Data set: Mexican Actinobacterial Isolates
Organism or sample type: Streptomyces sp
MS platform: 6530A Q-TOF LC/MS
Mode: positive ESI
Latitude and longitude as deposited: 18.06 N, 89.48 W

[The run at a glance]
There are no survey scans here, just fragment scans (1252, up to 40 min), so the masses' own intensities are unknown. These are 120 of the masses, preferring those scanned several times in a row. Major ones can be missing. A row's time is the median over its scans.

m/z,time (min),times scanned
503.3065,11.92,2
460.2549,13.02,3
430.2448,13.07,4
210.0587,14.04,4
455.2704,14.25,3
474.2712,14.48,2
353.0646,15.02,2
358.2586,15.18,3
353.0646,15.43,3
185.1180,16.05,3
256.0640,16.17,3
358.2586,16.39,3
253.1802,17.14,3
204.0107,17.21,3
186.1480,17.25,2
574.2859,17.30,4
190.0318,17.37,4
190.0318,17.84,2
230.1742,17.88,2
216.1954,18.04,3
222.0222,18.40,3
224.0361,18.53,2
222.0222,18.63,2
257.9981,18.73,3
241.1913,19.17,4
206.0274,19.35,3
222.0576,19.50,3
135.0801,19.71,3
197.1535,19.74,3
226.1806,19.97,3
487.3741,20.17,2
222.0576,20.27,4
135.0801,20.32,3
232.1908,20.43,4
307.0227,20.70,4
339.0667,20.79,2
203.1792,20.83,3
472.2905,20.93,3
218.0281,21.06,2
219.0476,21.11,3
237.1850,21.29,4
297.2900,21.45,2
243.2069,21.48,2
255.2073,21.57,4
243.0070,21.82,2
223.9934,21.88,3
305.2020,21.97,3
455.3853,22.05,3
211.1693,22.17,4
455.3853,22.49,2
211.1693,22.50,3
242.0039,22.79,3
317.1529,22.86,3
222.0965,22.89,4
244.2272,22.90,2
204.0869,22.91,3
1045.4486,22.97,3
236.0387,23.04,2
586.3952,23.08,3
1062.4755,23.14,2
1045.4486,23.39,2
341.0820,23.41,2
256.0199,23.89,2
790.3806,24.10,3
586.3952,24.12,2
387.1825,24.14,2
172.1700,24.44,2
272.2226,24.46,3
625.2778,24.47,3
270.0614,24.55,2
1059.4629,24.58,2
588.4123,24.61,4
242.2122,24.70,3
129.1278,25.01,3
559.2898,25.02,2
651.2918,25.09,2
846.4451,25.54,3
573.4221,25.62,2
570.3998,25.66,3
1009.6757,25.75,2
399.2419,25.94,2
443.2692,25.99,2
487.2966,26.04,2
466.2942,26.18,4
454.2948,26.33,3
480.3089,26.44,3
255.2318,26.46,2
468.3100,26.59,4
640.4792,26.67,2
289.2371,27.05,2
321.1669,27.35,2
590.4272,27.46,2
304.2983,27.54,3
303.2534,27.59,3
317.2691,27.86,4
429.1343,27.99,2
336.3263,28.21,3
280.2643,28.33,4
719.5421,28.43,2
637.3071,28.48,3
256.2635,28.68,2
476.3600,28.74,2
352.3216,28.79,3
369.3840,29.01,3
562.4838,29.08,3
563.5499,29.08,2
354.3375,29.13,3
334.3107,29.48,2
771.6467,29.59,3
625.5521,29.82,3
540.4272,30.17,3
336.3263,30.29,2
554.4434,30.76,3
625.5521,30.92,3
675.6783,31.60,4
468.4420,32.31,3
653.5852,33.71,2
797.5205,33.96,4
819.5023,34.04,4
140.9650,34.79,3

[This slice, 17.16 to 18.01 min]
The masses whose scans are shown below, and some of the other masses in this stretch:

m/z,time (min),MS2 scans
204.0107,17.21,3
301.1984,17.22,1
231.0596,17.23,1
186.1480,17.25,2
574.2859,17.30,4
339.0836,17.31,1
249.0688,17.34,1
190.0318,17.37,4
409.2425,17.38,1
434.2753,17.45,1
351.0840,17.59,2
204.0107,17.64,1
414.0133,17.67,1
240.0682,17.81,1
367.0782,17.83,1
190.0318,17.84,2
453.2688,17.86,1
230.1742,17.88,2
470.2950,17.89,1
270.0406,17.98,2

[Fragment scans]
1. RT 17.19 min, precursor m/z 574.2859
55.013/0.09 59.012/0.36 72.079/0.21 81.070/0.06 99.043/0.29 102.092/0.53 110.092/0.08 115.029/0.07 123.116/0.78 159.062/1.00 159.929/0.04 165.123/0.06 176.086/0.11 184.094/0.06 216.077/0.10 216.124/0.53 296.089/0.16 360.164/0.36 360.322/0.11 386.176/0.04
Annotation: Best ion formula, uncertain: C27H44NO12+. This scan alone may not settle the call. (p = 0.76).
Peaks:
360.164 C16H26NO8+
296.089 C17H14NO4+
216.124 C10H18NO4+
123.116 C9H15+
102.092 C5H12NO+
99.043 C5H7O2+
81.070 C6H9+
72.079 C4H10N+
59.012 C2H3O2+

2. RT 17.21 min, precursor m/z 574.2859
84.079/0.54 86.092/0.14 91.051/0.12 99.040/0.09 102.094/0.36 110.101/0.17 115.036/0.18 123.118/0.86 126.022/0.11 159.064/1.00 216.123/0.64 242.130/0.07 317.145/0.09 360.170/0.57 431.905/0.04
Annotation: Best ion formula, uncertain: C27H44NO12+. (p = 0.78).
Peaks:
317.145 C11H25O10+
216.123 C10H18NO4+
159.064 C7H11O4+
123.118 C9H15+
84.079 C5H10N+

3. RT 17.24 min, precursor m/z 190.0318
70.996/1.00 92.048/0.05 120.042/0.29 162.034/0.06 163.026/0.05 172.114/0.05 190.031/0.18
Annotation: [M+H-H2O]+ of C10H9NO2S, probably Aeruginol, OCc1csc(-c2ccccc2O)n1. (p = 0.79).
Peaks:
190.031 C10H8NOS+ (precursor)
92.048 C6H6N+
70.996 C3H3S+
Possible structures for C10H9NO2S [M+H-H2O]+ (probability):
Aeruginol, OCc1csc(-c2ccccc2O)n1, p=0.79
none of these, p=0.21

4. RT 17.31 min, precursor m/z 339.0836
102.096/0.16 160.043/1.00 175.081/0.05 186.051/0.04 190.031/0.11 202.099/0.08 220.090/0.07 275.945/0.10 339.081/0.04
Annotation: [M+H]+ of C15H18N2O3S2; probably Pyochelin Methyl Ester, COC(=O)C1CSC(C2CSC(c3ccccc3O)=N2)N1C or a near isomer. (p = 0.75).
Peaks:
339.081 C15H19N2O3S2+ (precursor)
190.031 C10H8NOS+
160.043 C6H10NO2S+
Possible structures for C15H18N2O3S2 [M+H]+ (probability):
Pyochelin Methyl Ester, COC(=O)C1CSC(C2CSC(c3ccccc3O)=N2)N1C, p=0.14
Thiazostatin B, CN1C(C2CSC(c3ccccc3O)=N2)SCC1(C)C(=O)O, p=0.14
none of these, p=0.72

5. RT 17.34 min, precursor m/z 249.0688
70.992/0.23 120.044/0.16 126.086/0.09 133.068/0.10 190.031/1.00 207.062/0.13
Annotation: Composition C12H13N2O2S+; not identified further. Another ion of the same compound would help confirm this. (p = 0.94).
Peaks:
190.031 C10H8NOS+
120.044 C7H6NO+

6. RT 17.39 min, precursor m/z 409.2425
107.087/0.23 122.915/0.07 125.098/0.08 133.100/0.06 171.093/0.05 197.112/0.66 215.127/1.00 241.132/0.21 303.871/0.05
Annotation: C19H37O9+; most likely C19H36O9 as [M+H]+. No structure assigned. This scan alone may not settle the call. (p = 0.91).
Peaks:
215.127 C11H19O4+
133.100 C10H13+
125.098 C8H13O+
107.087 C8H11+
Possible structures for C19H36O9 [M+H]+ (probability):
O=C(O)CCCCCCCC(=O)OCCOCCOCCOCCOCCO (in silico), p=0.18
none of these, p=0.82

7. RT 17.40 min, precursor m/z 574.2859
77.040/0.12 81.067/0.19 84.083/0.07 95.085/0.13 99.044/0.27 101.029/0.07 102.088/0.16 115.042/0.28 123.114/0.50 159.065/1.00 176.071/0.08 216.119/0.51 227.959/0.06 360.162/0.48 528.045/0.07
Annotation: Best ion formula, uncertain: C27H44NO12+. (p = 0.78).
Peaks:
176.071 C10H10NO2+
159.065 C7H11O4+
99.044 C5H7O2+
95.085 C7H11+
77.040 C6H5+

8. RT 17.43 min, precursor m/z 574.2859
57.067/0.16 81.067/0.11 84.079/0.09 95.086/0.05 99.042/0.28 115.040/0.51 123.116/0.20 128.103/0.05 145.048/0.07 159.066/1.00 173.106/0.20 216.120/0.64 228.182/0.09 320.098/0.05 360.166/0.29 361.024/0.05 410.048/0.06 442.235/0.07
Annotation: Best ion formula, uncertain: C27H44NO12+. (p = 0.78).
Peaks:
360.166 C16H26NO8+
320.098 C12H18NO9+
159.066 C7H11O4+
145.048 C6H9O4+
123.116 C9H15+
115.040 C5H7O3+
95.086 C7H11+

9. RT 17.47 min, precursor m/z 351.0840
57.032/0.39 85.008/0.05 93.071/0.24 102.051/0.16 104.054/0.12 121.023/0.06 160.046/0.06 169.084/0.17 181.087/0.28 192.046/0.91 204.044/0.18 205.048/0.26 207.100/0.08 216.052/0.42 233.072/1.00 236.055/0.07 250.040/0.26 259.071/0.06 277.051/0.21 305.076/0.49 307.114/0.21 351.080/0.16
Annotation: Candidate ion formulas, none certain: C12H19N2O8S+ 0.17. Precursor loses CH2O2 to 305.076. Low-mass fragments fit 93.071 C7H9+, 57.032 C3H5O+.

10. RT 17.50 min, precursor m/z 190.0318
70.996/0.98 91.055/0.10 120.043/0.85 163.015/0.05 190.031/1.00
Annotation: [M+H-H2O]+ of C10H9NO2S, probably Aeruginol, OCc1csc(-c2ccccc2O)n1. (p = 0.78).
Peaks:
190.031 C10H8NOS+ (precursor)
120.043 C7H6NO+
91.055 C7H7+
70.996 C3H3S+
Possible structures for C10H9NO2S [M+H-H2O]+ (probability):
Aeruginol, OCc1csc(-c2ccccc2O)n1, p=0.78
none of these, p=0.22

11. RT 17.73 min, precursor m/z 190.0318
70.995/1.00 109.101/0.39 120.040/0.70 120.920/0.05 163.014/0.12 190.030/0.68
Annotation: Best ion formula, uncertain: C10H8NOS+. This scan alone may not settle the call.

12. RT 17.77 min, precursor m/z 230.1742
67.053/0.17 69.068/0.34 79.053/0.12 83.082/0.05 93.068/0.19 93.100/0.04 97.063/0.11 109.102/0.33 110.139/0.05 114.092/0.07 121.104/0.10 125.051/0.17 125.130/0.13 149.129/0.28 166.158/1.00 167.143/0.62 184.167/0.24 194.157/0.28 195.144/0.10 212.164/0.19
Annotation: C12H24NO3+; most likely C12H23NO3 as [M+H]+. No structure assigned. (p = 0.83).
Peaks:
212.164 C12H22NO2+
184.167 C11H22NO+
167.143 C11H19O+
166.158 C11H20N+
114.092 C6H12NO+
109.102 C8H13+
97.063 C6H9O+
93.068 C7H9+
79.053 C6H7+
69.068 C5H9+
67.053 C5H7+

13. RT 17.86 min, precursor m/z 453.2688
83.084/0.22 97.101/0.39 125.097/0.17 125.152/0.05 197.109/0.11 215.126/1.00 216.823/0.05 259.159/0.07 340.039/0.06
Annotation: C21H41O10+; most likely C21H40O10 as [M+H]+. No structure assigned. This scan alone may not settle the call. (p = 0.73).
Peaks:
215.126 C11H19O4+
125.097 C8H13O+
97.101 C7H13+
83.084 C6H11+
Possible structures for C21H40O10 [M+H]+ (probability):
O=C(CCCCCCCC(=O)OCCOCCOCCO)OCCOCCOCCO (in silico), p=0.06
O=C(CCCCCCCC(=O)OCCOCCOCCOCCO)OCCOCCO (in silico), p=0.05
none of these, p=0.89

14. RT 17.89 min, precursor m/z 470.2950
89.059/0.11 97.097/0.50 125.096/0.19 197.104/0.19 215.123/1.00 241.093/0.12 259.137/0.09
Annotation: Comes out with scan 13, and the two masses fit one molecule, C21H40O10, as [M+H]+ there and [M+NH4]+ here. So this ion is probably C21H44NO10+.

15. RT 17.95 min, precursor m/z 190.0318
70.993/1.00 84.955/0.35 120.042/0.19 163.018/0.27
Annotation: Composition C10H8NOS+; not identified further. Another ion of the same compound would help confirm this. (p = 0.96).
Peaks:
70.993 C3H3S+

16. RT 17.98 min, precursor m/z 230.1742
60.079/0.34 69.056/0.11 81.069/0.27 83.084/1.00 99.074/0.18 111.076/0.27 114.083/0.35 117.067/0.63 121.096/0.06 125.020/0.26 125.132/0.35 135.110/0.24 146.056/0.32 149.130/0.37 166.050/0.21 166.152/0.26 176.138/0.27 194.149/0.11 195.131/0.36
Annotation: Best ion formula, uncertain: C12H24NO3+. Some main peaks are unassigned, so the spectrum may be mixed.

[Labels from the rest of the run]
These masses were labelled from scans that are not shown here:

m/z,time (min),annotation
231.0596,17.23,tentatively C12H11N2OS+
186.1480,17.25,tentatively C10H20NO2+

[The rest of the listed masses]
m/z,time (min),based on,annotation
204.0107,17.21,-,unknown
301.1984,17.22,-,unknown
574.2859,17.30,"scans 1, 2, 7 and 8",tentatively C27H44NO12+
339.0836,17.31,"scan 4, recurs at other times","likely Pyochelin Methyl Ester or an isomer, C15H18N2O3S2 [M+H]+ (perhaps background, or a peak's tail)"
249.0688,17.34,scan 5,probably C12H13N2O2S+
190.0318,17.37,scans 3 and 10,"likely Aeruginol, C10H9NO2S [M+H-H2O]+"
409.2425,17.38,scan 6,"probably C19H36O9 [M+H]+, in a PEG-type series, so probably a contaminant"
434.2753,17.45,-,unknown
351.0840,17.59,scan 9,unknown
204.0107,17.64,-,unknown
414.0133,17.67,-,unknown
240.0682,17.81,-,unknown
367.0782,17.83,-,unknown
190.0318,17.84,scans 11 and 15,tentatively C10H8NOS+
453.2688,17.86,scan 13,"probably C21H40O10 [M+H]+, in a PEG-type series, so probably a contaminant"
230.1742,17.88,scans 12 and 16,probably C12H23NO3 [M+H]+
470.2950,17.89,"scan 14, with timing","probably [M+NH4]+ of the molecule that gives 453.2688 (C21H40O10), in a PEG-type series, so probably a contaminant"
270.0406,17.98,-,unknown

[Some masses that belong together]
- At 17.86 min, 2 masses probably come from one molecule, C21H40O10, in a PEG-type series, so probably a contaminant: 453.2688 [M+H]+ and 470.2950 [M+NH4]+.